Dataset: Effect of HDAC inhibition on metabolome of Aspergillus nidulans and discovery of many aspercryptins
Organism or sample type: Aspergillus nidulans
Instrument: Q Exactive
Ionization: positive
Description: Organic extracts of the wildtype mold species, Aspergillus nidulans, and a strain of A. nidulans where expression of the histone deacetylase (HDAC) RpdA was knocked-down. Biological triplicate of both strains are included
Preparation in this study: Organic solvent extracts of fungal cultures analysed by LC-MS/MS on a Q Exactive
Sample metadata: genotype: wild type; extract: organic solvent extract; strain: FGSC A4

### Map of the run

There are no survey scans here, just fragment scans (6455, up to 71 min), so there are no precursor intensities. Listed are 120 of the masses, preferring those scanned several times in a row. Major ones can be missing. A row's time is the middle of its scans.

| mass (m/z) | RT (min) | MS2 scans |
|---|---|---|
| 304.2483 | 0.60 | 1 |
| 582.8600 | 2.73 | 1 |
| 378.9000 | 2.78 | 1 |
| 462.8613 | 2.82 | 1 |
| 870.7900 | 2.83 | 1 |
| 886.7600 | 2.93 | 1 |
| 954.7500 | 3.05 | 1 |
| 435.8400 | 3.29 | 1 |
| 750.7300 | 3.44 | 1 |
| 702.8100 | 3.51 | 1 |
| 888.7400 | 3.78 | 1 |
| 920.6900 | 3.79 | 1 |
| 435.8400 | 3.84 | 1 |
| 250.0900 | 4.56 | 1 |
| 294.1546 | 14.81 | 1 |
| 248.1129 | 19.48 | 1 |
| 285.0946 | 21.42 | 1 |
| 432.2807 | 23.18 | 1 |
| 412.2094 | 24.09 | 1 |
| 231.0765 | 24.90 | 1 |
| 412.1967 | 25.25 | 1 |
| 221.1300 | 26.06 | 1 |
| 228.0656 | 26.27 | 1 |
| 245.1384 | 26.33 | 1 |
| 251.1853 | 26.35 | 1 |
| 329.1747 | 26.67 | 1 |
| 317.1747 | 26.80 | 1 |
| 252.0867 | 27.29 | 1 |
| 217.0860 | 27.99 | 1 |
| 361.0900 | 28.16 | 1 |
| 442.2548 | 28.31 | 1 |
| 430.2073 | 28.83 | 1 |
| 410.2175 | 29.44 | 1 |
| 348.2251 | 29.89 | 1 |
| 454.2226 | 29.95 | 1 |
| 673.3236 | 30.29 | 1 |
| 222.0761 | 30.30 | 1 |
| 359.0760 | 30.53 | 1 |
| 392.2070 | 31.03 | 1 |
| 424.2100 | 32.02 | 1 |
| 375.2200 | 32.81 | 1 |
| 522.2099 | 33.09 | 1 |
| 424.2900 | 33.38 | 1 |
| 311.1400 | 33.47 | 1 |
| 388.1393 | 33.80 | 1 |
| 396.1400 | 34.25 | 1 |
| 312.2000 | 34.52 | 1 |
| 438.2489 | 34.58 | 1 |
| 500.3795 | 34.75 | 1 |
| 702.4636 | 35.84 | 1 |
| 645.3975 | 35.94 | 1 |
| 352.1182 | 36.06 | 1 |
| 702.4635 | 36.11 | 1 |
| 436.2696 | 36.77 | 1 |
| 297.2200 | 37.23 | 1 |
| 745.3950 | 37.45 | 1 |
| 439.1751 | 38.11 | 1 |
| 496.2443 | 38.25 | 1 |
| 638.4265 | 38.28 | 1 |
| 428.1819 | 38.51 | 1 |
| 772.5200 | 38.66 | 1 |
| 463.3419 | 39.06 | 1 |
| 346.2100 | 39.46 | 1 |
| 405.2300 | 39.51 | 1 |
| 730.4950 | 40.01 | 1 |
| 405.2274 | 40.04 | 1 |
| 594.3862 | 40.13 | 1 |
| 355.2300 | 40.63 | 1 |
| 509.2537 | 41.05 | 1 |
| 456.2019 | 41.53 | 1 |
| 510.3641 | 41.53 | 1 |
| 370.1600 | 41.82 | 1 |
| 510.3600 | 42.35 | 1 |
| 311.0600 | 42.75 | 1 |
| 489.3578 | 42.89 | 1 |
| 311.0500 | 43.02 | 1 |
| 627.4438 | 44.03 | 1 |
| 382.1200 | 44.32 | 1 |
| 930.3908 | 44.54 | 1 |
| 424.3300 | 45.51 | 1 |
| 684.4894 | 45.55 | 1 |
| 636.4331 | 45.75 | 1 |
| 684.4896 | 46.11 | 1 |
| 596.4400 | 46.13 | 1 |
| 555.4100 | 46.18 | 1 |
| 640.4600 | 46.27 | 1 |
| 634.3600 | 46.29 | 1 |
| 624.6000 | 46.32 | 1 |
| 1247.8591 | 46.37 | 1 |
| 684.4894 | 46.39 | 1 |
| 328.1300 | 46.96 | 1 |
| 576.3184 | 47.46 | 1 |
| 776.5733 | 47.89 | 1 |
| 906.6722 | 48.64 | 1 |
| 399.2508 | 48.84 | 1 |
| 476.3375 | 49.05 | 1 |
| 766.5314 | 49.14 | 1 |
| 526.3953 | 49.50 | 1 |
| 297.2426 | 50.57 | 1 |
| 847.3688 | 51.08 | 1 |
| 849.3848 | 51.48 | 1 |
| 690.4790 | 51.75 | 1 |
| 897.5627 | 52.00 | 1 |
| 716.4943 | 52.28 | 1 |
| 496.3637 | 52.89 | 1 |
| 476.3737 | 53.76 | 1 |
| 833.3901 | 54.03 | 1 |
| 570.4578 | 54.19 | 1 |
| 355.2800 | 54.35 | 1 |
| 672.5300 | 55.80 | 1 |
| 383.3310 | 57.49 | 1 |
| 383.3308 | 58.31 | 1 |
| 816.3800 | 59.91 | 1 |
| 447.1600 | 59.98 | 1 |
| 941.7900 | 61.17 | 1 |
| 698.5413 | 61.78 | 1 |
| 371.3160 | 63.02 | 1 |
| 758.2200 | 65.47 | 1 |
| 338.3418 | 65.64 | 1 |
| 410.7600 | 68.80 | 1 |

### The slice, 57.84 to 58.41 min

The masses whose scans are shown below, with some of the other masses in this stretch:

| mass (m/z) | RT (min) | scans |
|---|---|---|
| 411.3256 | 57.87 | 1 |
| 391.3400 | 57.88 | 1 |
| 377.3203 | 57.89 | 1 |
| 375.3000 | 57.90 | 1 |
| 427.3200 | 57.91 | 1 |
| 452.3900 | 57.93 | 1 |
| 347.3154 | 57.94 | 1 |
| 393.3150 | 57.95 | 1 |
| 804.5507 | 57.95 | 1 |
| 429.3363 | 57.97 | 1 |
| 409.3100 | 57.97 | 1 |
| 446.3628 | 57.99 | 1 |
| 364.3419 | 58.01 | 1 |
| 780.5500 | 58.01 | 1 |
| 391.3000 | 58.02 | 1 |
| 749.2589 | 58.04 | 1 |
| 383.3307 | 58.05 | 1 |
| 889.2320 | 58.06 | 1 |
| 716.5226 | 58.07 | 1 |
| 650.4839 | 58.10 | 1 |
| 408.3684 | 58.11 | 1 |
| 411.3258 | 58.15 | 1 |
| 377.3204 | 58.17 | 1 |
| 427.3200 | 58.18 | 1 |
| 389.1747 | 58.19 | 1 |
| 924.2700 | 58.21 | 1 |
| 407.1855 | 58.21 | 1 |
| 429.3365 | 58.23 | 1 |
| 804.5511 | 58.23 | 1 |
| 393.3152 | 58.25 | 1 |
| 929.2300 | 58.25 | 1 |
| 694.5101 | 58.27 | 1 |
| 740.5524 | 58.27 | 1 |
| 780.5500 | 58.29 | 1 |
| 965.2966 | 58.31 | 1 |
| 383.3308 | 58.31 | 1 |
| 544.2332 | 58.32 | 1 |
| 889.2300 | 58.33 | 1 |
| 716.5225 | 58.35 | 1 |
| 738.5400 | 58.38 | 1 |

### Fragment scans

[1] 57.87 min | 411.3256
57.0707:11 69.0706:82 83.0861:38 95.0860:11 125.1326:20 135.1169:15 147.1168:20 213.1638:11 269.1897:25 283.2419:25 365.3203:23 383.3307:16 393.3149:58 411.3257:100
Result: The ion is C28H43O2+. Estimated probability 0.99.
Peak assignments: 411.3257 = C28H43O2+ (precursor) | 393.3149 = C28H41O+ (loss of H2O) | 383.3307 = C27H43O+ (loss of CO) | 365.3203 = C27H41+ (loss of CH2O2) | 283.2419 = C21H31+ | 269.1897 = C19H25O+ | 213.1638 = C16H21+ | 147.1168 = C11H15+ | 135.1169 = C10H15+ | 125.1326 = C9H17+ | 95.0860 = C7H11+ | 83.0861 = C6H11+ | 69.0706 = C5H9+ | 57.0707 = C4H9+

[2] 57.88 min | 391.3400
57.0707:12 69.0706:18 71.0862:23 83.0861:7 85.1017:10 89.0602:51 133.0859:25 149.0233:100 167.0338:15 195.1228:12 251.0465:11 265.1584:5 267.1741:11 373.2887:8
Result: Tentative composition C22H47O5+. Estimated probability 0.72.
Peak assignments: 195.1228 = C8H19O5+ | 85.1017 = C6H13+ | 83.0861 = C6H11+ | 71.0862 = C5H11+ | 69.0706 = C5H9+ | 57.0707 = C4H9+

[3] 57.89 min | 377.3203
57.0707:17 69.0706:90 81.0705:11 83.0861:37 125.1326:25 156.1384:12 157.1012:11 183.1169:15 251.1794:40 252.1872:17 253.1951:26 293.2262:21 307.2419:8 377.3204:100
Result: The ion is C28H41+. Estimated probability 1.00. Likely class: Steroids and steroid derivatives.
Peak assignments: 377.3204 = C28H41+ (precursor) | 307.2419 = C23H31+ (loss of C5H10) | 293.2262 = C22H29+ (loss of C6H12) | 253.1951 = C19H25+ | 252.1872 = C19H24+• | 251.1794 = C19H23+ | 183.1169 = C14H15+ | 157.1012 = C12H13+ | 125.1326 = C9H17+ | 83.0861 = C6H11+ | 81.0705 = C6H9+ | 69.0706 = C5H9+ | 57.0707 = C4H9+

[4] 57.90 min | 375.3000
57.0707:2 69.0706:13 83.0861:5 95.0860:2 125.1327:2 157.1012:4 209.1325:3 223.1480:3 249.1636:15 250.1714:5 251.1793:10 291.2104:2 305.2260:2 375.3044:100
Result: Fragments with one fitting formula: 157.1012 C12H13+, 125.1327 C9H17+, 95.0860 C7H11+, 83.0861 C6H11+, 69.0706 C5H9+, 57.0707 C4H9+. Formula candidates: C23H39N2O2+, score 0.19.

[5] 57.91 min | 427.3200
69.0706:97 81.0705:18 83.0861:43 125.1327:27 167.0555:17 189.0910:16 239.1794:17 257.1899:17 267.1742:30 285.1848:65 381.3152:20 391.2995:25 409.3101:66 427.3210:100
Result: The ion is C28H43O3+. Estimated probability 1.00. Likely class: Steroids and steroid derivatives.
Peak assignments: 427.3210 = C28H43O3+ (precursor) | 409.3101 = C28H41O2+ (loss of H2O) | 391.2995 = C28H39O+ (loss of 2 H2O) | 381.3152 = C27H41O+ (loss of CH2O2) | 285.1848 = C19H25O2+ | 267.1742 = C19H23O+ | 257.1899 = C18H25O+ | 239.1794 = C18H23+ | 189.0910 = C12H13O2+ | 125.1327 = C9H17+ | 83.0861 = C6H11+ | 81.0705 = C6H9+ | 69.0706 = C5H9+

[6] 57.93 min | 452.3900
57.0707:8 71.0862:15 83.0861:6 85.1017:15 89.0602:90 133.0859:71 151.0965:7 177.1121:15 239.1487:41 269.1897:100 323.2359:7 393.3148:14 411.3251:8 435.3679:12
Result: Fragments with one fitting formula: 89.0602 C4H9O2+, 85.1017 C6H13+, 83.0861 C6H11+, 71.0862 C5H11+, 57.0707 C4H9+.

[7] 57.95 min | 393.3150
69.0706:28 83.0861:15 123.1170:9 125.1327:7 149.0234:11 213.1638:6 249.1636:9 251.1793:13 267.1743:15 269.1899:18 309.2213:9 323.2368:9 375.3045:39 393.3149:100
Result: The ion is C28H41O+. Estimated probability 0.97.
Peak assignments: 393.3149 = C28H41O+ (precursor) | 375.3045 = C28H39+ (loss of H2O) | 323.2368 = C23H31O+ (loss of C5H10) | 309.2213 = C22H29O+ (loss of C6H12) | 269.1899 = C19H25O+ | 267.1743 = C19H23O+ | 251.1793 = C19H23+ | 249.1636 = C19H21+ | 213.1638 = C16H21+ | 125.1327 = C9H17+ | 123.1170 = C9H15+ | 83.0861 = C6H11+ | 69.0706 = C5H9+

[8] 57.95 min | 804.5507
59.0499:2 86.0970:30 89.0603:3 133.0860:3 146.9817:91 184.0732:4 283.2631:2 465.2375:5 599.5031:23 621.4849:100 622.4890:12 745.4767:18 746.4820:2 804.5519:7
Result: Ion C44H80NNaO8P+, likely [M+Na]+ of C44H80NO8P; structure open. Estimated probability 0.92. Likely class: Glycerophospholipids.
Peak assignments: 804.5519 = C44H80NNaO8P+ (precursor) | 745.4767 = C41H71NaO8P+ (loss of C3H9N) | 465.2375 = C23H39NaO6P+ | 146.9817 = C2H5NaO4P+ | 86.0970 = C5H12N+

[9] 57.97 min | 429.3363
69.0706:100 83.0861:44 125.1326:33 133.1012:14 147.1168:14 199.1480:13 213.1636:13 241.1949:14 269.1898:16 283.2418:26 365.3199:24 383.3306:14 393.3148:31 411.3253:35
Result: The ion is C28H45O3+. Estimated probability 1.00.
Peak assignments: 411.3253 = C28H43O2+ (loss of H2O) | 393.3148 = C28H41O+ (loss of 2 H2O) | 383.3306 = C27H43O+ (loss of CH2O2) | 365.3199 = C27H41+ (loss of CH2O2 + H2O) | 283.2418 = C21H31+ | 269.1898 = C19H25O+ | 241.1949 = C18H25+ | 213.1636 = C16H21+ | 199.1480 = C15H19+ | 147.1168 = C11H15+ | 133.1012 = C10H13+ | 125.1326 = C9H17+ | 83.0861 = C6H11+ | 69.0706 = C5H9+

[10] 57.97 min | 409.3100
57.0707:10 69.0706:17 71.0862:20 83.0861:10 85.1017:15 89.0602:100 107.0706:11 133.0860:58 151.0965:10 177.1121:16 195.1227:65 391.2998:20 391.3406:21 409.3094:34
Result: The ion is C28H41O2+. Another ion of the same compound would help confirm this. Estimated probability 0.95.
Peak assignments: 409.3094 = C28H41O2+ (precursor) | 391.2998 = C28H39O+ (loss of H2O) | 85.1017 = C6H13+ | 83.0861 = C6H11+ | 71.0862 = C5H11+ | 69.0706 = C5H9+ | 57.0707 = C4H9+

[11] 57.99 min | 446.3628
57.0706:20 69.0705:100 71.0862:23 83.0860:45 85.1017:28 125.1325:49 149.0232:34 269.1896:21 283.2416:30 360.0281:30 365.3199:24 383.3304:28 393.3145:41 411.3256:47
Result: Ion C28H48NO3+, likely [M+NH4]+ of C28H44O3; structure open. Estimated probability 0.93.
Peak assignments: 411.3256 = C28H43O2+ (loss of H2O + NH3) | 393.3145 = C28H41O+ (loss of 2 H2O + NH3) | 383.3304 = C27H43O+ (loss of CH5NO2) | 365.3199 = C27H41+ | 283.2416 = C21H31+ | 149.0232 = C8H5O3+ | 125.1325 = C9H17+ | 85.1017 = C6H13+ | 83.0860 = C6H11+ | 71.0862 = C5H11+ | 69.0705 = C5H9+ | 57.0706 = C4H9+

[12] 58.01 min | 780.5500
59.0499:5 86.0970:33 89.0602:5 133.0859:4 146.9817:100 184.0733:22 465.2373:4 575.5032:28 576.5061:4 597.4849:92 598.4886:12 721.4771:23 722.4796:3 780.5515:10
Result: Ion C42H80NNaO8P+, likely [M+Na]+ of C42H80NO8P; structure open. Estimated probability 0.97. Likely class: Glycerophospholipids.
Peak assignments: 780.5515 = C42H80NNaO8P+ (precursor) | 721.4771 = C39H71NaO8P+ (loss of C3H9N) | 465.2373 = C23H39NaO6P+ | 146.9817 = C2H5NaO4P+ | 86.0970 = C5H12N+ | 59.0499 = C3H7O+

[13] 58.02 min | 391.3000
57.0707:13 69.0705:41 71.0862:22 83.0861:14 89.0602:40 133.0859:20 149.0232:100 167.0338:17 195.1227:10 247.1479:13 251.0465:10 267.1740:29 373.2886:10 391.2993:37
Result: Fragments with one fitting formula: 89.0602 C4H9O2+, 83.0861 C6H11+, 71.0862 C5H11+, 69.0705 C5H9+, 57.0707 C4H9+.

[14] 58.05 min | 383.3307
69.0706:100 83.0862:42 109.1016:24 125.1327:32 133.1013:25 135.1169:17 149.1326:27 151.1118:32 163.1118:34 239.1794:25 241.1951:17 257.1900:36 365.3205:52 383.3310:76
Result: The ion is C27H43O+. Estimated probability 1.00.
Peak assignments: 383.3310 = C27H43O+ (precursor) | 365.3205 = C27H41+ (loss of H2O) | 257.1900 = C18H25O+ | 241.1951 = C18H25+ | 239.1794 = C18H23+ | 163.1118 = C11H15O+ | 151.1118 = C10H15O+ | 149.1326 = C11H17+ | 135.1169 = C10H15+ | 133.1013 = C10H13+ | 125.1327 = C9H17+ | 109.1016 = C8H13+ | 83.0862 = C6H11+ | 69.0706 = C5H9+

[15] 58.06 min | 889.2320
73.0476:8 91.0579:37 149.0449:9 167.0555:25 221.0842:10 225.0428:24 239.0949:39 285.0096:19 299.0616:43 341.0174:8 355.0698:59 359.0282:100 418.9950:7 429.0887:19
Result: Likely siloxane background ion. Estimated probability 0.95.

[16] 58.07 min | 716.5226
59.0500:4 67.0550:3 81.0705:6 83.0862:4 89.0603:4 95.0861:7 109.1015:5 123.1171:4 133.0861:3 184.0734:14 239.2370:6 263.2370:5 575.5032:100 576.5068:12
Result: The ion is C39H75NO8P+. Estimated probability 1.00. Likely class: Glycerophospholipids.
Peak assignments: 575.5032 = C37H67O4+ | 263.2370 = C18H31O+ | 239.2370 = C16H31O+ | 184.0734 = C5H15NO4P+ | 109.1015 = C8H13+ | 95.0861 = C7H11+ | 81.0705 = C6H9+

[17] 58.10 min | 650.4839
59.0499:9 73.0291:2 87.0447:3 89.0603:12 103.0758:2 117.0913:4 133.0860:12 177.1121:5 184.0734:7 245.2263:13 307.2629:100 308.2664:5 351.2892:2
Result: Ion C34H68NO10+, likely [M+NH4]+ of C34H64O10; structure open. Estimated probability 0.94. Likely class: Fatty Acyls.
Peak assignments: 307.2629 = C20H35O2+ | 245.2263 = C18H29+ | 59.0499 = C3H7O+
Candidates for C34H64O10 [M+NH4]+, with the chance of each: CCCCCC=CCC=CCCCCCCCC(=O)OCCOCCOCCOCCOCCOCCOCCOCCO (in silico) (20%) | other (80%)

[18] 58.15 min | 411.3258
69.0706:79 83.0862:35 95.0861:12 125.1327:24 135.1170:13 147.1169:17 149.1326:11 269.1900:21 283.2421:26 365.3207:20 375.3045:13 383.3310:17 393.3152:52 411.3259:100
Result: The ion is C28H43O2+. Estimated probability 0.99.
Peak assignments: 411.3259 = C28H43O2+ (precursor) | 393.3152 = C28H41O+ (loss of H2O) | 383.3310 = C27H43O+ (loss of CO) | 375.3045 = C28H39+ (loss of 2 H2O) | 365.3207 = C27H41+ (loss of CH2O2) | 283.2421 = C21H31+ | 269.1900 = C19H25O+ | 149.1326 = C11H17+ | 147.1169 = C11H15+ | 135.1170 = C10H15+ | 125.1327 = C9H17+ | 95.0861 = C7H11+ | 83.0862 = C6H11+ | 69.0706 = C5H9+

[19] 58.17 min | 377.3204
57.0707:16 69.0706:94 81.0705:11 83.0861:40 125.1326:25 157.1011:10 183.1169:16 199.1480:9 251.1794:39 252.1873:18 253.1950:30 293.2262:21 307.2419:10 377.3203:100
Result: The ion is C28H41+. Estimated probability 1.00. Likely class: Steroids and steroid derivatives.
Peak assignments: 377.3203 = C28H41+ (precursor) | 307.2419 = C23H31+ (loss of C5H10) | 293.2262 = C22H29+ (loss of C6H12) | 253.1950 = C19H25+ | 252.1873 = C19H24+• | 251.1794 = C19H23+ | 199.1480 = C15H19+ | 183.1169 = C14H15+ | 157.1011 = C12H13+ | 125.1326 = C9H17+ | 83.0861 = C6H11+ | 81.0705 = C6H9+ | 69.0706 = C5H9+ | 57.0707 = C4H9+

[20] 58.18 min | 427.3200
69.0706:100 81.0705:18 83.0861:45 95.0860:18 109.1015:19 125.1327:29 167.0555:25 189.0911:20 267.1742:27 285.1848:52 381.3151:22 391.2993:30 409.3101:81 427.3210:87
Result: The ion is C28H43O3+. Estimated probability 1.00. Likely class: Steroids and steroid derivatives.
Peak assignments: 427.3210 = C28H43O3+ (precursor) | 409.3101 = C28H41O2+ (loss of H2O) | 391.2993 = C28H39O+ (loss of 2 H2O) | 381.3151 = C27H41O+ (loss of CH2O2) | 285.1848 = C19H25O2+ | 267.1742 = C19H23O+ | 189.0911 = C12H13O2+ | 125.1327 = C9H17+ | 109.1015 = C8H13+ | 95.0860 = C7H11+ | 83.0861 = C6H11+ | 81.0705 = C6H9+ | 69.0706 = C5H9+

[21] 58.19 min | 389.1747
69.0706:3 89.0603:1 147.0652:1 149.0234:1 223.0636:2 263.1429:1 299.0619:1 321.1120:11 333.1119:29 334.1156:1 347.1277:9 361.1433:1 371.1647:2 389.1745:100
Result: Tentative composition C25H25O4+. Estimated probability 0.67.
Peak assignments: 389.1745 = C25H25O4+ (precursor) | 371.1647 = C25H23O3+ (loss of H2O) | 347.1277 = C22H19O4+ (loss of C3H6) | 333.1119 = C21H17O4+ (loss of C4H8) | 321.1120 = C20H17O4+ (loss of C5H8) | 263.1429 = C19H19O+ | 69.0706 = C5H9+

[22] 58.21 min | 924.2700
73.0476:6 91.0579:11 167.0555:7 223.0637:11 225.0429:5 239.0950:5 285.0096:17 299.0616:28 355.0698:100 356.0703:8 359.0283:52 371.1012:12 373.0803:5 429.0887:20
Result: Likely siloxane background ion. Estimated probability 0.95.

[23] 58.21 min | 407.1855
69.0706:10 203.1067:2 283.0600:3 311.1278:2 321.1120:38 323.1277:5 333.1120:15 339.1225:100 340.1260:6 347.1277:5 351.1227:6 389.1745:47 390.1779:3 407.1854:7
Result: The ion is C25H27O5+. Estimated probability 0.99.
Peak assignments: 407.1854 = C25H27O5+ (precursor) | 389.1745 = C25H25O4+ (loss of H2O) | 351.1227 = C21H19O5+ (loss of C4H8) | 347.1277 = C22H19O4+ (loss of C3H8O) | 339.1225 = C20H19O5+ (loss of C5H8) | 333.1120 = C21H17O4+ (loss of C4H10O) | 323.1277 = C20H19O4+ (loss of C5H8O) | 321.1120 = C20H17O4+ (loss of C5H10O) | 69.0706 = C5H9+

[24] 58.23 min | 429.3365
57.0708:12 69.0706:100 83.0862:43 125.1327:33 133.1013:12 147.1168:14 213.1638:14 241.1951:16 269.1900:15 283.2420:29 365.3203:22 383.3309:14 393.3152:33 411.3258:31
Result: The ion is C28H45O3+. Estimated probability 1.00.
Peak assignments: 411.3258 = C28H43O2+ (loss of H2O) | 393.3152 = C28H41O+ (loss of 2 H2O) | 383.3309 = C27H43O+ (loss of CH2O2) | 365.3203 = C27H41+ (loss of CH2O2 + H2O) | 283.2420 = C21H31+ | 269.1900 = C19H25O+ | 241.1951 = C18H25+ | 213.1638 = C16H21+ | 147.1168 = C11H15+ | 133.1013 = C10H13+ | 125.1327 = C9H17+ | 83.0862 = C6H11+ | 69.0706 = C5H9+ | 57.0708 = C4H9+

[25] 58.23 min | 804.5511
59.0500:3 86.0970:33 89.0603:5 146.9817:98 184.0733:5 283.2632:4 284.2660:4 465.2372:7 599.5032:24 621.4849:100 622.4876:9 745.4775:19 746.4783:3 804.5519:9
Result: Ion C44H80NNaO8P+, likely [M+Na]+ of C44H80NO8P; structure open. Estimated probability 0.91. Likely class: Glycerophospholipids.
Peak assignments: 804.5519 = C44H80NNaO8P+ (precursor) | 745.4775 = C41H71NaO8P+ (loss of C3H9N) | 146.9817 = C2H5NaO4P+ | 86.0970 = C5H12N+

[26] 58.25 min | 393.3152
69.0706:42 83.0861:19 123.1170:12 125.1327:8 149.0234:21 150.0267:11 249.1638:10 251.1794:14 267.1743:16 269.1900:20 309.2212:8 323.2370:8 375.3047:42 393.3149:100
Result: The ion is C28H41O+. This scan alone may not settle the call. Estimated probability 0.95.
Peak assignments: 393.3149 = C28H41O+ (precursor) | 375.3047 = C28H39+ (loss of H2O) | 323.2370 = C23H31O+ (loss of C5H10) | 309.2212 = C22H29O+ (loss of C6H12) | 269.1900 = C19H25O+ | 267.1743 = C19H23O+ | 251.1794 = C19H23+ | 249.1638 = C19H21+ | 125.1327 = C9H17+ | 123.1170 = C9H15+ | 83.0861 = C6H11+ | 69.0706 = C5H9+

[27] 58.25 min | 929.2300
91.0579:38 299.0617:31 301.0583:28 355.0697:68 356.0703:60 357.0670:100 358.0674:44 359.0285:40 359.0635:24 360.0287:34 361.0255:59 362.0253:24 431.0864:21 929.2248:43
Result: Likely siloxane background ion. Estimated probability 0.95.

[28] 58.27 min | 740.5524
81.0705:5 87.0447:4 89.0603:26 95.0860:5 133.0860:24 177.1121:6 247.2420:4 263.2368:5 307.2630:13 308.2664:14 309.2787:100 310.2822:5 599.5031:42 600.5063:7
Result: Ion C38H78NO12+, likely [M+NH4]+ of C38H74O12; structure open. Estimated probability 0.94.
Peak assignments: 309.2787 = C20H37O2+ | 307.2630 = C20H35O2+ | 263.2368 = C18H31O+ | 247.2420 = C18H31+ | 177.1121 = C8H17O4+ | 133.0860 = C6H13O3+ | 95.0860 = C7H11+ | 89.0603 = C4H9O2+ | 81.0705 = C6H9+
Candidates for C38H74O12 [M+NH4]+, with the chance of each: CCCCCCCCC=CCCCCCCCC(=O)OCCOCCOCCOCCOCCOCCOCCOCCOCCOCCO (in silico) (22%) | other (78%)

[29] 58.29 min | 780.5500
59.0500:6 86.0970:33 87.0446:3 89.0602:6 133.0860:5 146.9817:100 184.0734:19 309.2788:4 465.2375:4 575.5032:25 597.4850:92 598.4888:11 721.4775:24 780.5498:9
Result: Ion C42H80NNaO8P+, likely [M+Na]+ of C42H80NO8P; structure open. Estimated probability 0.97. Likely class: Glycerophospholipids.
Peak assignments: 780.5498 = C42H80NNaO8P+ (precursor) | 721.4775 = C39H71NaO8P+ (loss of C3H9N) | 146.9817 = C2H5NaO4P+ | 86.0970 = C5H12N+ | 59.0500 = C3H7O+

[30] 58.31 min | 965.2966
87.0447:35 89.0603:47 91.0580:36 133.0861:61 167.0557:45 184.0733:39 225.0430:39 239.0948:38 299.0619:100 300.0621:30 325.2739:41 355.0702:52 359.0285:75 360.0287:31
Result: Fragments with one fitting formula: 89.0603 C4H9O2+, 87.0447 C4H7O2+.

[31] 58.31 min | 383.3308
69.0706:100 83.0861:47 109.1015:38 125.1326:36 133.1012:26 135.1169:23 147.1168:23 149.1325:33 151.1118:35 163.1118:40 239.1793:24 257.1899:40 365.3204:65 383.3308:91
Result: The ion is C27H43O+. Estimated probability 1.00.
Peak assignments: 383.3308 = C27H43O+ (precursor) | 365.3204 = C27H41+ (loss of H2O) | 257.1899 = C18H25O+ | 239.1793 = C18H23+ | 163.1118 = C11H15O+ | 151.1118 = C10H15O+ | 149.1325 = C11H17+ | 147.1168 = C11H15+ | 135.1169 = C10H15+ | 133.1012 = C10H13+ | 125.1326 = C9H17+ | 109.1015 = C8H13+ | 83.0861 = C6H11+ | 69.0706 = C5H9+

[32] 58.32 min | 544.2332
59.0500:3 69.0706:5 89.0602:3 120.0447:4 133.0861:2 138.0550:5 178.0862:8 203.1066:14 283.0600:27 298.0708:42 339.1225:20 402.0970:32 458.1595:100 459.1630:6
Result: Tentative composition C32H34NO7+. Estimated probability 0.58.
Peak assignments: 458.1595 = C27H24NO6+ (loss of C5H10O) | 402.0970 = C23H16NO6+ | 339.1225 = C20H19O5+ | 298.0708 = C16H12NO5+ | 283.0600 = C16H11O5+ | 203.1066 = C13H15O2+ | 178.0862 = C10H12NO2+ | 138.0550 = C7H8NO2+ | 69.0706 = C5H9+

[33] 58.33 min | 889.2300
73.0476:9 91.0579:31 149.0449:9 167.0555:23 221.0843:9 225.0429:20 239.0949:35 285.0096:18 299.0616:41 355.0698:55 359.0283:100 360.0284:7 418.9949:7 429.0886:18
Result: Likely siloxane background ion. Estimated probability 0.95.

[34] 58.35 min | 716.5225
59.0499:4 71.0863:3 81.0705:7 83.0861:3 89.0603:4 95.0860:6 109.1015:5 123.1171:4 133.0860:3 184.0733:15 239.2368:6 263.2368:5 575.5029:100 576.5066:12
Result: The ion is C39H75NO8P+. Estimated probability 1.00. Likely class: Glycerophospholipids.
Peak assignments: 575.5029 = C37H67O4+ | 263.2368 = C18H31O+ | 239.2368 = C16H31O+ | 184.0733 = C5H15NO4P+ | 123.1171 = C9H15+ | 109.1015 = C8H13+ | 95.0860 = C7H11+ | 81.0705 = C6H9+

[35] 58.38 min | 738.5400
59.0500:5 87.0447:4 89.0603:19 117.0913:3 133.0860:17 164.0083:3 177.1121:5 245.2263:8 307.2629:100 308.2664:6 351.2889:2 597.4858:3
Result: [M+NH4]+ of C38H72O12; probably CCCCCC=CCC=CCCCCCCCC(=O)OCCOCCOCCOCCOCCOCCOCCOCCOCCOCCO or a near isomer. Estimated probability 0.72.
Peak assignments: 307.2629 = C20H35O2+ | 245.2263 = C18H29+ | 177.1121 = C8H17O4+ | 133.0860 = C6H13O3+ | 89.0603 = C4H9O2+ | 59.0500 = C3H7O+

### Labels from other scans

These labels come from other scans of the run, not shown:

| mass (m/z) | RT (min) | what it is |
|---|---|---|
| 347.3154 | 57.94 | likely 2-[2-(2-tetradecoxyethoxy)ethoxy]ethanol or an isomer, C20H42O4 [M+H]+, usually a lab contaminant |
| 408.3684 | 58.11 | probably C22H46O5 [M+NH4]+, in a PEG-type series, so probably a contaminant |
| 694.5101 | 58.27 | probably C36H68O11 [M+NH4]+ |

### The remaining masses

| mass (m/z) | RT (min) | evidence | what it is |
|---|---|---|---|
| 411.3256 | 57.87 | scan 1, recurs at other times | C28H43O2+ (perhaps background, or a peak's tail) |
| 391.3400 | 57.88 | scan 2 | tentatively C22H47O5+ |
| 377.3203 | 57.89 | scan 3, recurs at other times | C28H41+ (perhaps background, or a peak's tail) |
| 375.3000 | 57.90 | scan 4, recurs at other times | not assigned (perhaps background, or a peak's tail) |
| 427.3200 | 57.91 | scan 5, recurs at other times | C28H43O3+ (perhaps background, or a peak's tail) |
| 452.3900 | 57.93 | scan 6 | not assigned |
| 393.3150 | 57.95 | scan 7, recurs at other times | C28H41O+ (perhaps background, or a peak's tail) |
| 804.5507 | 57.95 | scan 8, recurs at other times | probably C44H80NO8P [M+Na]+ (perhaps background, or a peak's tail) |
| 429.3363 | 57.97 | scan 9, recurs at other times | C28H45O3+ (perhaps background, or a peak's tail) |
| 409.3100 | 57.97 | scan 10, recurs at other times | probably C28H41O2+ (perhaps background, or a peak's tail) |
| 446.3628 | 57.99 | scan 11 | probably C28H44O3 [M+NH4]+ |
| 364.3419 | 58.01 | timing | probably [M+NH4]+ of the molecule that gives 347.3154 (likely 2-[2-(2-tetradecoxyethoxy)ethoxy]ethanol or an isomer), usually a lab contaminant |
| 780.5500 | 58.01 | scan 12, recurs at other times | probably C42H80NO8P [M+Na]+ (perhaps background, or a peak's tail) |
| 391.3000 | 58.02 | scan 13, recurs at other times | not assigned (perhaps background, or a peak's tail) |
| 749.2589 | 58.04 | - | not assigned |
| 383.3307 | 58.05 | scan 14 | C27H43O+ |
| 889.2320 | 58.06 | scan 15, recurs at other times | probably a siloxane background ion (perhaps background, or a peak's tail) |
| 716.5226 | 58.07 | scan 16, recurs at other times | C39H75NO8P+ (perhaps background, or a peak's tail) |
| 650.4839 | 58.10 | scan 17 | probably C34H64O10 [M+NH4]+ |
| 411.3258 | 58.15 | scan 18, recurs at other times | C28H43O2+ (perhaps background, or a peak's tail) |
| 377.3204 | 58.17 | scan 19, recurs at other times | C28H41+ (perhaps background, or a peak's tail) |
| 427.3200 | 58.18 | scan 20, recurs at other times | C28H43O3+ (perhaps background, or a peak's tail) |
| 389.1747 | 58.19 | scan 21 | tentatively C25H25O4+ |
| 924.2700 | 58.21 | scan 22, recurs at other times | probably a siloxane background ion (perhaps background, or a peak's tail) |
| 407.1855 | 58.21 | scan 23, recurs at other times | C25H27O5+ (perhaps background, or a peak's tail) |
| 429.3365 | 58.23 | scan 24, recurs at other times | C28H45O3+ (perhaps background, or a peak's tail) |
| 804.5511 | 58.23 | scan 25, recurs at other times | probably C44H80NO8P [M+Na]+ (perhaps background, or a peak's tail) |
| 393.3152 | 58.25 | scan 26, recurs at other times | probably C28H41O+ (perhaps background, or a peak's tail) |
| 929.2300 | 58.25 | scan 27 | probably a siloxane background ion |
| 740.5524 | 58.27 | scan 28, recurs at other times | probably C38H74O12 [M+NH4]+ (perhaps background, or a peak's tail) |
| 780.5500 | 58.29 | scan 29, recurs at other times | probably C42H80NO8P [M+Na]+ (perhaps background, or a peak's tail) |
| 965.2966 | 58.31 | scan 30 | not assigned |
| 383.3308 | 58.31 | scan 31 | C27H43O+ |
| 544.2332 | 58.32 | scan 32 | tentatively C32H34NO7+ |
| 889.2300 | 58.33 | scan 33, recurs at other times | probably a siloxane background ion (perhaps background, or a peak's tail) |
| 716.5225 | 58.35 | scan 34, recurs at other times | C39H75NO8P+ (perhaps background, or a peak's tail) |
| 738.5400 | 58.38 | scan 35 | likely CCCCCC=CCC=CCCCCCCCC(=O)OCCOCCOCCOCCOCCOCCOCCOCCOCCOCCO or an isomer, C38H72O12 [M+NH4]+, usually a lab contaminant |

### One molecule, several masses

- At 57.94 min, 2 masses probably come from one molecule, likely 2-[2-(2-tetradecoxyethoxy)ethoxy]ethanol or an isomer (C20H42O4), usually a lab contaminant: 347.3154 [M+H]+ and 364.3419 [M+NH4]+.